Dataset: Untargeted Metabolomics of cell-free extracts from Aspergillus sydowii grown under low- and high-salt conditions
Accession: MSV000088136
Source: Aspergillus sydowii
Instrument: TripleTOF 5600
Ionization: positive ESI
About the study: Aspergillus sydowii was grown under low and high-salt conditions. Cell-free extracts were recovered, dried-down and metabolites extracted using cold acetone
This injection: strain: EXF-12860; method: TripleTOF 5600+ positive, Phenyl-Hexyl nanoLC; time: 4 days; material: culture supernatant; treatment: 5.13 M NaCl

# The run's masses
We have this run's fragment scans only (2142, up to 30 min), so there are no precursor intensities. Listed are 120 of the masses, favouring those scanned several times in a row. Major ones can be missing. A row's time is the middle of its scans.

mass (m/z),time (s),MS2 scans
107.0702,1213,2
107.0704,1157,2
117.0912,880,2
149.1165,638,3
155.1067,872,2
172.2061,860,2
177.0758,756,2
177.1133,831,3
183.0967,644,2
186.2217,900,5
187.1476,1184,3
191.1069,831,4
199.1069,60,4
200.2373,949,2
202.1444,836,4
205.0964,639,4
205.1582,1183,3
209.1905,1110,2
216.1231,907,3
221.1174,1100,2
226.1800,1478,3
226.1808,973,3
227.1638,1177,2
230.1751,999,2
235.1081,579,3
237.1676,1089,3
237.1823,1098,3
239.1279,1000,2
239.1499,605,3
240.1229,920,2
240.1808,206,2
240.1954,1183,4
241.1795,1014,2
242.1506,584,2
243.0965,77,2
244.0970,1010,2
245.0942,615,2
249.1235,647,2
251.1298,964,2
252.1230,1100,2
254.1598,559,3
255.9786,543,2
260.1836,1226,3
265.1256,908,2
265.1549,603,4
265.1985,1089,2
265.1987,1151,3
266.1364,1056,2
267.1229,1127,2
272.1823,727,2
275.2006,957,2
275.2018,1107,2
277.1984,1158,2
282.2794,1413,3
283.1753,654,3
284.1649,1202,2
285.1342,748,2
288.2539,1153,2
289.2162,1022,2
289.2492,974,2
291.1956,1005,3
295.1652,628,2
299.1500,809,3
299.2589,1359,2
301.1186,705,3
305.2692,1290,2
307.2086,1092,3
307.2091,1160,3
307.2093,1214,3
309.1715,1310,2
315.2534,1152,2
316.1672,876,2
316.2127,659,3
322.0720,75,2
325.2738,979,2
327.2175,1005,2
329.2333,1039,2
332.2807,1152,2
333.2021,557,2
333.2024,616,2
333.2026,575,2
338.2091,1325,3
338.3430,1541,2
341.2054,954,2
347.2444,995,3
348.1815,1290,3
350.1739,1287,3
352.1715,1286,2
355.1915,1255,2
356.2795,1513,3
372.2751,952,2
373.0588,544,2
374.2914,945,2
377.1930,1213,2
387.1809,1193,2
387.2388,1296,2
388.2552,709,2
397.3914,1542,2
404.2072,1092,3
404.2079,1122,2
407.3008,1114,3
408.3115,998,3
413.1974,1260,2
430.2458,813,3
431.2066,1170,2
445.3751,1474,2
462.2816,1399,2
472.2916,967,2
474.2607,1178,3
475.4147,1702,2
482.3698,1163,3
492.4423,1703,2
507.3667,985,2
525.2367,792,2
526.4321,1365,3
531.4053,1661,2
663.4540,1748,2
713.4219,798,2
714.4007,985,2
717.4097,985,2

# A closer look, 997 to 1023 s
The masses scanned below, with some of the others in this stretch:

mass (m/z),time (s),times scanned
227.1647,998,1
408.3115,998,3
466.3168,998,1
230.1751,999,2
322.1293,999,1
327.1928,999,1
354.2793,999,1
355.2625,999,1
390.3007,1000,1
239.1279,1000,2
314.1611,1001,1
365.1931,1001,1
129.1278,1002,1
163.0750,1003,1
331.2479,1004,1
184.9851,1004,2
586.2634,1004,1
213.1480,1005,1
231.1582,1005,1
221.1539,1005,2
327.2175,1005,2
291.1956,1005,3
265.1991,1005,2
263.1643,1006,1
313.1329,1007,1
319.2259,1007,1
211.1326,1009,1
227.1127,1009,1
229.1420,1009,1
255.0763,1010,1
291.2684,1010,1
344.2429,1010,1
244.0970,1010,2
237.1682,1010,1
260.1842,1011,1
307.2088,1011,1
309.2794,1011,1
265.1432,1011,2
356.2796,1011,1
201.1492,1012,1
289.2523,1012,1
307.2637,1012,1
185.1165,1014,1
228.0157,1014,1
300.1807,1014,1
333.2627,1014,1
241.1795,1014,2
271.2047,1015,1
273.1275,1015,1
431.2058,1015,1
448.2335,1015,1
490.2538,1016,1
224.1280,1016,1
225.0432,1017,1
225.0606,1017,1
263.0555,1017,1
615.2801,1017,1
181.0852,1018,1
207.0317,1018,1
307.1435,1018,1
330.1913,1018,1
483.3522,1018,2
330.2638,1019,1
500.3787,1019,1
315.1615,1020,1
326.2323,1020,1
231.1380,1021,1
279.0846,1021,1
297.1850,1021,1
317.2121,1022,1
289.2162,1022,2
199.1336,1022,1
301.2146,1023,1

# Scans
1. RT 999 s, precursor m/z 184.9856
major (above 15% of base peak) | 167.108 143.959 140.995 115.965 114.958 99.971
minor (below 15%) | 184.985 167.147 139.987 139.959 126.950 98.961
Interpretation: Reads as inorganic or metal-containing ion. (p = 0.80)

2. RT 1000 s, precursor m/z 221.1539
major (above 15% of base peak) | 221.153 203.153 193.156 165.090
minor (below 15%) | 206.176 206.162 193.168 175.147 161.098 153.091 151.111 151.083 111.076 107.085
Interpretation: The ion is C14H21O2+. A better scan would help confirm this.

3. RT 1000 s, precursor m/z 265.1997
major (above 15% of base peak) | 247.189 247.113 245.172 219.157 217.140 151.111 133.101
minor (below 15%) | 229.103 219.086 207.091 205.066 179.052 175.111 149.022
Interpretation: Precursor loses H2O to 247.189, C2H6O to 219.157.

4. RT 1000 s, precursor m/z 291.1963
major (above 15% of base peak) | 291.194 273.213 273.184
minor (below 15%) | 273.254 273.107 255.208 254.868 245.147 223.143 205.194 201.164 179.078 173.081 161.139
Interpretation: Ion C18H27O3+, likely [M+H]+ of C18H26O3; structure open.

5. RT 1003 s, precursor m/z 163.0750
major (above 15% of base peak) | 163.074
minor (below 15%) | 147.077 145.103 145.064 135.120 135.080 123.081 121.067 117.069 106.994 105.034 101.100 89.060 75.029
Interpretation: Precursor loses H2O to 145.064, CO to 135.080, CH2O2 to 117.069. Formula candidates: C10H11O2+ 0.86. If C10H11O2+: fragment formulas: 145.064 C10H9O+, 135.080 C9H11O+, 117.069 C9H9+, 105.034 C7H5O+.

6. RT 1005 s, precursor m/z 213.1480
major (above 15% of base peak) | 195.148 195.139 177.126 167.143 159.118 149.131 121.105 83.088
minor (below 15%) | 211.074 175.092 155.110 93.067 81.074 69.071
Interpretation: The ion is C12H21O3+.

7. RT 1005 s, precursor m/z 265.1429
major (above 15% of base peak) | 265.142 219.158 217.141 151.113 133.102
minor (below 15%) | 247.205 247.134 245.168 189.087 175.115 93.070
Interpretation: The ion is C15H21O4+. A better scan would help confirm this. (p = 0.92).
Annotated peaks:
- m/z 265.142 C15H21O4+ (precursor)
- m/z 247.134 C15H19O3+ (H2O lost)
- m/z 151.113 C10H15O+
- m/z 133.102 C10H13+
- m/z 93.070 C7H9+

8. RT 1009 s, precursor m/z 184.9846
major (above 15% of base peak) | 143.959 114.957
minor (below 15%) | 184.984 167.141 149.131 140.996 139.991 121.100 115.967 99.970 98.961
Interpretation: Reads as inorganic or metal-containing ion. (p = 0.80)

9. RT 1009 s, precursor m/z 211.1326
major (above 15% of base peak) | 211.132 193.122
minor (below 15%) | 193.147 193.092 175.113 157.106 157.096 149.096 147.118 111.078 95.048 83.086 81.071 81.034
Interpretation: Ion C12H19O3+, likely [M+H]+ of C12H18O3; structure open. (p = 0.86).
Annotated peaks:
- m/z 211.132 C12H19O3+ (precursor)
- m/z 193.122 C12H17O2+ (H2O lost)
- m/z 175.113 C12H15O+ (2 H2O lost)
- m/z 149.096 C10H13O+ (C2H6O2 lost)
- m/z 147.118 C11H15+ (CH2O2 + H2O lost)
- m/z 83.086 C6H11+
- m/z 81.071 C6H9+
- m/z 81.034 C5H5O+
Candidates for C12H18O3 [M+H]+, with the chance of each:
- Jasmonic acid, CCC=CCC1C(=O)CCC1CC(=O)O (7%)
- 4,7-dioxadispiro[4.0.56.35]tetradecan-14-one, O=C1CCC2(CCCCO2)C12CCCO2 (4%)
- 4,7-dioxadispiro[4.0.56.35]tetradecan-12-one, O=C1CCC2(CCCO2)C12CCCCO2 (3%)
- none of these (86%)

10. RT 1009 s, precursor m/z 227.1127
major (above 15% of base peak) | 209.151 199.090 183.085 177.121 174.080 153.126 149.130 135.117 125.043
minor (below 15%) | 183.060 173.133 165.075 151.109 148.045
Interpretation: Unassigned.

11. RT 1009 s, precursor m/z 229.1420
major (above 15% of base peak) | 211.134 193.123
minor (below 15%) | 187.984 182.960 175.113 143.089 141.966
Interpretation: Ion formula probably C12H21O4+. A better scan would help confirm this. (p = 0.88).
Annotated peaks:
- m/z 211.134 C12H19O3+ (H2O lost)
- m/z 193.123 C12H17O2+ (2 H2O lost)
- m/z 175.113 C12H15O+ (3 H2O lost)

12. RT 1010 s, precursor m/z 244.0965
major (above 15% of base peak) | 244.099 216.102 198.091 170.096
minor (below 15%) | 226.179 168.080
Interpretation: [M+H]+ of C14H13NO3; best candidate, uncertain: 2-(2-formylpyrrol-1-yl)-3-phenylpropanoic acid, O=Cc1cccn1C(Cc1ccccc1)C(=O)O. (p = 0.67).
Annotated peaks:
- m/z 244.099 C14H14NO3+ (precursor)
- m/z 216.102 C13H14NO2+ (CO lost)
- m/z 198.091 C13H12NO+ (CH2O2 lost)
- m/z 170.096 C12H12N+ (C2H2O3 lost)
- m/z 168.080 C12H10N+ (C2H4O3 lost)
Candidates for C14H13NO3 [M+H]+, with the chance of each:
- 2-(2-formylpyrrol-1-yl)-3-phenylpropanoic acid, O=Cc1cccn1C(Cc1ccccc1)C(=O)O (67%)
- O=C(O)C1=CCC2C(Cc3ccccc3)C(=O)N12 (4%)
- none of these (29%)

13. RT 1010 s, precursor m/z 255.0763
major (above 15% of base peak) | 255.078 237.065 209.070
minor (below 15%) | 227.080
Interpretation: Precursor loses H2O to 237.065, CH2O2 to 209.070.

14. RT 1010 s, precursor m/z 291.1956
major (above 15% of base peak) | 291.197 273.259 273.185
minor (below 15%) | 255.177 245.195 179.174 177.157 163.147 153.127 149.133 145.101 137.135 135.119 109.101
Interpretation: Ion formula probably C18H27O3+. A better scan would help confirm this. (p = 0.84).
Annotated peaks:
- m/z 291.197 C18H27O3+ (precursor)
- m/z 273.185 C18H25O2+ (H2O lost)
- m/z 153.127 C10H17O+
- m/z 149.133 C11H17+
- m/z 145.101 C11H13+
- m/z 109.101 C8H13+

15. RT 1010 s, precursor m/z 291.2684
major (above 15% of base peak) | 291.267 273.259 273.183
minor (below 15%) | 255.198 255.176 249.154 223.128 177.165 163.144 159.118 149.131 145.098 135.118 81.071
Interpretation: The ion is C20H35O+.

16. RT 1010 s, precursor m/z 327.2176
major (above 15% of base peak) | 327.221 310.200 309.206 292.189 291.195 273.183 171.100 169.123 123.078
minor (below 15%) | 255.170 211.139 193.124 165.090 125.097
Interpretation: Ion C18H31O5+, likely [M+H]+ of C18H30O5; structure open.

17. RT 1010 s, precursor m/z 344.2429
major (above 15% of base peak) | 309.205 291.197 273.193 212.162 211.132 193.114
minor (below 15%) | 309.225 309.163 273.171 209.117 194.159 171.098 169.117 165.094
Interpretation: Elutes with scan 16, and together they fit one molecule, C18H30O5, as [M+H]+ there and [M+NH4]+ here. That would make the ion C18H34NO5+.
Annotated peaks:
- m/z 309.205 C18H29O4+ (H2O + NH3 lost)
- m/z 291.197 C18H27O3+ (2 H2O + NH3 lost)
- m/z 273.171 C14H25O5+ (C4H9N lost)
- m/z 211.132 C12H19O3+

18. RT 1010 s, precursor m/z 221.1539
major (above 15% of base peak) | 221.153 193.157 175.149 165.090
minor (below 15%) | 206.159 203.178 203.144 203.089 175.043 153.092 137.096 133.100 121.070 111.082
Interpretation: The ion is C14H21O2+. A better scan would help confirm this.

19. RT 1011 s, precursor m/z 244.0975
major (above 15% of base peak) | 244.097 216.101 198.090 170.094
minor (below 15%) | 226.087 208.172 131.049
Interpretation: [M+H]+ of C14H13NO3; best candidate, uncertain: 2-(2-formylpyrrol-1-yl)-3-phenylpropanoic acid, O=Cc1cccn1C(Cc1ccccc1)C(=O)O. (p = 0.66).
Annotated peaks:
- m/z 244.097 C14H14NO3+ (precursor)
- m/z 226.087 C14H12NO2+ (H2O lost)
- m/z 216.101 C13H14NO2+ (CO lost)
- m/z 131.049 C9H7O+
Candidates for C14H13NO3 [M+H]+, with the chance of each:
- 2-(2-formylpyrrol-1-yl)-3-phenylpropanoic acid, O=Cc1cccn1C(Cc1ccccc1)C(=O)O (66%)
- O=C(O)C1=CCC2C(Cc3ccccc3)C(=O)N12 (4%)
- none of these (30%)

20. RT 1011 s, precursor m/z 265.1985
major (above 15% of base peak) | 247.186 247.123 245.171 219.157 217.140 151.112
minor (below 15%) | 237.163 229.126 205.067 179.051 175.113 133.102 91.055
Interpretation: Precursor loses C2H6O to 219.157. By mass alone: 133.102 C10H13+, 91.055 C7H7+.

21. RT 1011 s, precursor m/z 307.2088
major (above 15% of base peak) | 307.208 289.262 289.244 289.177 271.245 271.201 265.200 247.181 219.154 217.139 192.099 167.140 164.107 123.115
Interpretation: Ion formula probably C19H31OS+. Some main peaks are unassigned, so the spectrum may be mixed.

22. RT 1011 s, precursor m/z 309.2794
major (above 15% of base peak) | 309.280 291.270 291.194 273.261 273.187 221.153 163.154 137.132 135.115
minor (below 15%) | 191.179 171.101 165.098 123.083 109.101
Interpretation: Ion C20H37O2+, likely [M+H]+ of C20H36O2; structure open.

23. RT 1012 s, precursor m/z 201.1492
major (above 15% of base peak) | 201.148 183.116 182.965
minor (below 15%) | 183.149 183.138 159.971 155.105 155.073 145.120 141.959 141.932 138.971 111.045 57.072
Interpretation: Ion formula probably C11H21O3+.

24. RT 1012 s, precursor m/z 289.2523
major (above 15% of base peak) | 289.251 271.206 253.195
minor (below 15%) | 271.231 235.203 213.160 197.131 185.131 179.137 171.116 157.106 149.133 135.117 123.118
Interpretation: Ion formula probably C20H33O+. A better scan would help confirm this. Some main peaks are unassigned, so the spectrum may be mixed.

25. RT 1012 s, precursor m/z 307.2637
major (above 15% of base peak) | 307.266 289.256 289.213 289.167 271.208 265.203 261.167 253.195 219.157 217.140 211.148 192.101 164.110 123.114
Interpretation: The ion is C20H35O2+. A better scan would help confirm this. Some main peaks are unassigned, so the spectrum may be mixed.

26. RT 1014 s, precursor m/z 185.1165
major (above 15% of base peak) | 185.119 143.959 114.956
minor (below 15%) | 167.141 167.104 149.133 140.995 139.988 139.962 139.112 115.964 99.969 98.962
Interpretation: Ion formula probably C10H17O3+. May be an in-source fragment. Some main peaks are unassigned, so the spectrum may be mixed.

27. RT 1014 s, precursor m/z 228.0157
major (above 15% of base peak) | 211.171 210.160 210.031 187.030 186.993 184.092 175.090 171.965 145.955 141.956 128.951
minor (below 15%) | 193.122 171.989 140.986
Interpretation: Unassigned.

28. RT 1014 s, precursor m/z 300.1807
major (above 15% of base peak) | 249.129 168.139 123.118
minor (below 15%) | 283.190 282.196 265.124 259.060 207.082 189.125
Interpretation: Ion formula probably C15H26NO5+. A better scan would help confirm this. (p = 0.74).
Annotated peaks:
- m/z 168.139 C10H18NO+
- m/z 123.118 C9H15+

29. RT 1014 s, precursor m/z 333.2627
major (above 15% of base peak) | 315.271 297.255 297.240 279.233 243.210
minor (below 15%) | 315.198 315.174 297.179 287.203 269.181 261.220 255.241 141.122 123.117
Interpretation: Ion C18H37O5+, likely [M+H]+ of C18H36O5; structure open.

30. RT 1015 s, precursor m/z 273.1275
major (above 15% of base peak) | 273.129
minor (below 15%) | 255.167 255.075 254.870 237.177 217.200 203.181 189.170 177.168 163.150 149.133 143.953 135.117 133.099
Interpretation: By mass alone: 149.133 C11H17+, 135.117 C10H15+.

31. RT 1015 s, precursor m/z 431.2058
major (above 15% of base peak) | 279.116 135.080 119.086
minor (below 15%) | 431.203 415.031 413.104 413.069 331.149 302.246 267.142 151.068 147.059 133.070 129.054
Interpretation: The ion is C24H31O7+. A better scan would help confirm this. (p = 0.94).
Annotated peaks:
- m/z 431.203 C24H31O7+ (precursor)
- m/z 119.086 C9H11+

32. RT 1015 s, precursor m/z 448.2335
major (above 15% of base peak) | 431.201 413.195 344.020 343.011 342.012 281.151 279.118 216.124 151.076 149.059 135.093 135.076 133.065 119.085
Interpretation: Ion formula probably C24H34NO7+. A better scan would help confirm this.

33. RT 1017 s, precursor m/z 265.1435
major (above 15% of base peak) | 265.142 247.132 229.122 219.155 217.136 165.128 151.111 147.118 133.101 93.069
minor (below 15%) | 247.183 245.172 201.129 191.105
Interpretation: Ion C15H21O4+, likely [M+H]+ of C15H20O4; structure open.

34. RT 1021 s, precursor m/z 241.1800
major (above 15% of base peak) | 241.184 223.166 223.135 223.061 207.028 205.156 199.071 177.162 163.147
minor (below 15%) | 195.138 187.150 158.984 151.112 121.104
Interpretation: Precursor loses C2H6O to 195.138.

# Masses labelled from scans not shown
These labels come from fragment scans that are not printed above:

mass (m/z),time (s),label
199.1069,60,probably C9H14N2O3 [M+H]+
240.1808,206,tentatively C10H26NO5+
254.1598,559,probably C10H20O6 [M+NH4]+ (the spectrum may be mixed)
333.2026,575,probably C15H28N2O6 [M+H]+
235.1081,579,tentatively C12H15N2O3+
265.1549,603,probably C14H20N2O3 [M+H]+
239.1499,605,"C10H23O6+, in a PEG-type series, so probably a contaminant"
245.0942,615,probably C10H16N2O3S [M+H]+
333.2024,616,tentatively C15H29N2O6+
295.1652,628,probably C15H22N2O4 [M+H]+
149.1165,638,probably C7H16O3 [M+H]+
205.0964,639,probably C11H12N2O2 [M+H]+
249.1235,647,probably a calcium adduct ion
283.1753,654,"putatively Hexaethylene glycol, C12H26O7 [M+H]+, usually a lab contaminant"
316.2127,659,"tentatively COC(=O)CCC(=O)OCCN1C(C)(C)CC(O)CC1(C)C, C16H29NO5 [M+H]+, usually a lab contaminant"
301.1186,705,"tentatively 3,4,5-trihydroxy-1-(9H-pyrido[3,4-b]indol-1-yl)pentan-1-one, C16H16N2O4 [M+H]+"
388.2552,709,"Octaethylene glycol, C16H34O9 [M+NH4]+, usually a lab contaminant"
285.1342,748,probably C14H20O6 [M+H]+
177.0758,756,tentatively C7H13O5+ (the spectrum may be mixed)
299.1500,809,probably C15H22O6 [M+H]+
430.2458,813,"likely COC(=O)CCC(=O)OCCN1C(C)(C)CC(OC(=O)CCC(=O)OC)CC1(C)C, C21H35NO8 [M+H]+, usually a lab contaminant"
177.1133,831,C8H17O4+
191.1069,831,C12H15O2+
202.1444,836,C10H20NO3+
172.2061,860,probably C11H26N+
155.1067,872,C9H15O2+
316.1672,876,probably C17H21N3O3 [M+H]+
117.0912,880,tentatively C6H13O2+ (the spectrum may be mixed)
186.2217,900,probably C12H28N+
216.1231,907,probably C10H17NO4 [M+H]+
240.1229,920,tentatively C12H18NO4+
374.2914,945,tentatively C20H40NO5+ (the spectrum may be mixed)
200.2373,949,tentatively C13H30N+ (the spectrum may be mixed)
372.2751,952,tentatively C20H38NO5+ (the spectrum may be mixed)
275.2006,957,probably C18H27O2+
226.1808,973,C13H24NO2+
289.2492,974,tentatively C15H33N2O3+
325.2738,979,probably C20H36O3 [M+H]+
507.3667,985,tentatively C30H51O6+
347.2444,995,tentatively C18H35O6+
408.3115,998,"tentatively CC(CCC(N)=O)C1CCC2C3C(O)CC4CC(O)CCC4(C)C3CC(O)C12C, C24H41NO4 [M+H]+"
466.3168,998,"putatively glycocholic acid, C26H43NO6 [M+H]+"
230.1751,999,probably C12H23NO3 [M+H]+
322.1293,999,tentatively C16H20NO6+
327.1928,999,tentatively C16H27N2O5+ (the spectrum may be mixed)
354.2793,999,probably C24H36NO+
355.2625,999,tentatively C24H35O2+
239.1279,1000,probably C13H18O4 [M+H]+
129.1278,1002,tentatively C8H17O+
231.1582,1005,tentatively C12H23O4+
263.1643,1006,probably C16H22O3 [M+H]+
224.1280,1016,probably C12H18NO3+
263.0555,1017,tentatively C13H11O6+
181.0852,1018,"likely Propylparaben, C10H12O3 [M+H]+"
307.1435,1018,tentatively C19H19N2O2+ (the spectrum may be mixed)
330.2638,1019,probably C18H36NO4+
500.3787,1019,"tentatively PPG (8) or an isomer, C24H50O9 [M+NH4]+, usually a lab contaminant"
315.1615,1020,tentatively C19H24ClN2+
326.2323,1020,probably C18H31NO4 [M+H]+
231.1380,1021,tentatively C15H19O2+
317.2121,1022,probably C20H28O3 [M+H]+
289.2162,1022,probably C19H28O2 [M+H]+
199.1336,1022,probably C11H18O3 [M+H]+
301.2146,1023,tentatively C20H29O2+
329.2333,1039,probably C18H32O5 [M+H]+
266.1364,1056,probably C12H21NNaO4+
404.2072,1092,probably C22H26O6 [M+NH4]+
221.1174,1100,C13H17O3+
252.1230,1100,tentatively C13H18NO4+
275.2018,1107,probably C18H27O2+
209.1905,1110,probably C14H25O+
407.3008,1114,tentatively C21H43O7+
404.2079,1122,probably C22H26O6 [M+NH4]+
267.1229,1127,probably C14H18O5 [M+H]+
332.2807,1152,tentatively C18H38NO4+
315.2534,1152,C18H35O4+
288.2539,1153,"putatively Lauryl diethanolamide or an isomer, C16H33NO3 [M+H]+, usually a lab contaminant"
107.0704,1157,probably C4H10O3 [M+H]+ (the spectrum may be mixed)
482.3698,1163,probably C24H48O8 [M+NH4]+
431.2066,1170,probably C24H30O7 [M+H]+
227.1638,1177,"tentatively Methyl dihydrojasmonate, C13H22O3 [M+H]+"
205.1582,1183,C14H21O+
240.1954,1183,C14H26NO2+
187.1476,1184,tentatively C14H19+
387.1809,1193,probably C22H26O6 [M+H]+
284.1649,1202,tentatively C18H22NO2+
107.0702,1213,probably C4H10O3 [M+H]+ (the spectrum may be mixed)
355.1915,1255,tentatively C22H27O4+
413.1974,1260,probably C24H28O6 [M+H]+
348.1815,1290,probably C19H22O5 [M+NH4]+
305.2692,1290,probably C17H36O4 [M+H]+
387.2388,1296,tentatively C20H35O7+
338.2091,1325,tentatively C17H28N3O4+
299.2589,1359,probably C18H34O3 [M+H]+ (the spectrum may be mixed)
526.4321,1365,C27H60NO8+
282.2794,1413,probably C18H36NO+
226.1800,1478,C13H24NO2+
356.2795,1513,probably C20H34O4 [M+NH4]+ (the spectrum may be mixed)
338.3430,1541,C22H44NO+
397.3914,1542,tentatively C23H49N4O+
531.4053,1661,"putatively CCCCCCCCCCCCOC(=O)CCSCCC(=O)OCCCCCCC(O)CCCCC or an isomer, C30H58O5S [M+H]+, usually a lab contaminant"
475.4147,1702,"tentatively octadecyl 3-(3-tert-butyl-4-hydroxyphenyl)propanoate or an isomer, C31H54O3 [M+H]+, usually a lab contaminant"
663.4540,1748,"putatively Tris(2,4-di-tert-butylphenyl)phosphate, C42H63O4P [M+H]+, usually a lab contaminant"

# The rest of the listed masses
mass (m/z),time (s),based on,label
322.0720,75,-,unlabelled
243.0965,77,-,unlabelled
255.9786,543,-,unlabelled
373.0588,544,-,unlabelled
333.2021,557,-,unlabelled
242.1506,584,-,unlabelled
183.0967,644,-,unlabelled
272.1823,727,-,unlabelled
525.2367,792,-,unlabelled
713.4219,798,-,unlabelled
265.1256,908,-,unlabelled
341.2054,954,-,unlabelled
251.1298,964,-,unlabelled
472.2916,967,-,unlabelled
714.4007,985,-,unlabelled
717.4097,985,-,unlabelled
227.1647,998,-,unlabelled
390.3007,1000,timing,probably [M+H-H2O]+ of the molecule that gives 408.3115 (C24H41NO4)
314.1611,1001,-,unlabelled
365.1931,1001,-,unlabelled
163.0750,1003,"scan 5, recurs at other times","unlabelled (perhaps background, or a peak's tail)"
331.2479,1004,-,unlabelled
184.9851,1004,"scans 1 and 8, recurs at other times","probably an inorganic or metal-containing ion (perhaps background, or a peak's tail)"
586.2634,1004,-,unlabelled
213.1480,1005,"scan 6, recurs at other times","probably C12H21O3+ (perhaps background, or a peak's tail)"
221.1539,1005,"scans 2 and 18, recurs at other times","probably C14H21O2+ (perhaps background, or a peak's tail)"
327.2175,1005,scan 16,probably C18H30O5 [M+H]+
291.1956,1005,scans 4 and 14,probably C18H26O3 [M+H]+
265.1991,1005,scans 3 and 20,unlabelled
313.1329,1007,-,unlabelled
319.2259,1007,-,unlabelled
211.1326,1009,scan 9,probably C12H18O3 [M+H]+
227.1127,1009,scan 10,unlabelled
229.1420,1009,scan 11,tentatively C12H21O4+
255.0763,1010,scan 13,unlabelled
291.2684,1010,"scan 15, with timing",probably [M+H-H2O]+ of the molecule that gives 309.2794 (C20H36O2)
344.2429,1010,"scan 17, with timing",probably [M+NH4]+ of the molecule that gives 327.2175 (C18H30O5)
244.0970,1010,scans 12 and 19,"tentatively 2-(2-formylpyrrol-1-yl)-3-phenylpropanoic acid, C14H13NO3 [M+H]+"
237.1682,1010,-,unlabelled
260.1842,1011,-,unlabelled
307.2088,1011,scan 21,tentatively C19H31OS+ (the spectrum may be mixed)
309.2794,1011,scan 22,probably C20H36O2 [M+H]+
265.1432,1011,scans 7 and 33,probably C15H20O4 [M+H]+
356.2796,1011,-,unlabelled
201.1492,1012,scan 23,tentatively C11H21O3+
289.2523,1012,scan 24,tentatively C20H33O+ (the spectrum may be mixed)
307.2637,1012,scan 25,probably C20H35O2+ (the spectrum may be mixed)
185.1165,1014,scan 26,tentatively C10H17O3+ (the spectrum may be mixed)
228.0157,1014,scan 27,unlabelled
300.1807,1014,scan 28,tentatively C15H26NO5+
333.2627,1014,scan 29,probably C18H36O5 [M+H]+
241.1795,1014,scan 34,unlabelled
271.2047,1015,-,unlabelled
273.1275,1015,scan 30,unlabelled
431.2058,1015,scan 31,probably C24H31O7+
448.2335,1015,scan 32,tentatively C24H34NO7+
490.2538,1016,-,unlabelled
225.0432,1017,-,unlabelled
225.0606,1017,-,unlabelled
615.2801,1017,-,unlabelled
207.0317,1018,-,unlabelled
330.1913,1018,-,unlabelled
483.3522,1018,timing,"probably [M+H]+ of the molecule that gives 500.3787 (tentatively PPG (8) or an isomer), usually a lab contaminant"
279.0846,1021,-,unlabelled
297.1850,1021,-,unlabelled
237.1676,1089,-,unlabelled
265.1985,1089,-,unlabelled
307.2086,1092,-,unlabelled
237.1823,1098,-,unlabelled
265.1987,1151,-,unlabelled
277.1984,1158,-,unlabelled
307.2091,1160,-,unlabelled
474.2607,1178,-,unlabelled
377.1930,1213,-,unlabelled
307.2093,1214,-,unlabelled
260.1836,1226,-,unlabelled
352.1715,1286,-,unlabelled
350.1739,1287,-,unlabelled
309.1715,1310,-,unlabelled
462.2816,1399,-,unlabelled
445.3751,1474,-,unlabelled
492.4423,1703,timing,"probably [M+NH4]+ of the molecule that gives 475.4147 (C31H54O3), usually a lab contaminant"

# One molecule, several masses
- At 998 s, 2 masses probably come from one molecule, tentatively CC(CCC(N)=O)C1CCC2C3C(O)CC4CC(O)CCC4(C)C3CC(O)C12C (C24H41NO4): 408.3115 [M+H]+ and 390.3007 [M+H-H2O]+.
- At 1005 s, 2 masses probably come from one molecule, C18H30O5: 327.2175 [M+H]+ and 344.2429 [M+NH4]+.
- At 1011 s, 2 masses probably come from one molecule, C20H36O2: 309.2794 [M+H]+ and 291.2684 [M+H-H2O]+.
- At 1019 s, 2 masses probably come from one molecule, tentatively PPG (8) or an isomer (C24H50O9), usually a lab contaminant: 500.3787 [M+NH4]+ and 483.3522 [M+H]+.
- At 1702 s, 2 masses probably come from one molecule, tentatively octadecyl 3-(3-tert-butyl-4-hydroxyphenyl)propanoate or an isomer (C31H54O3), usually a lab contaminant: 475.4147 [M+H]+ and 492.4423 [M+NH4]+.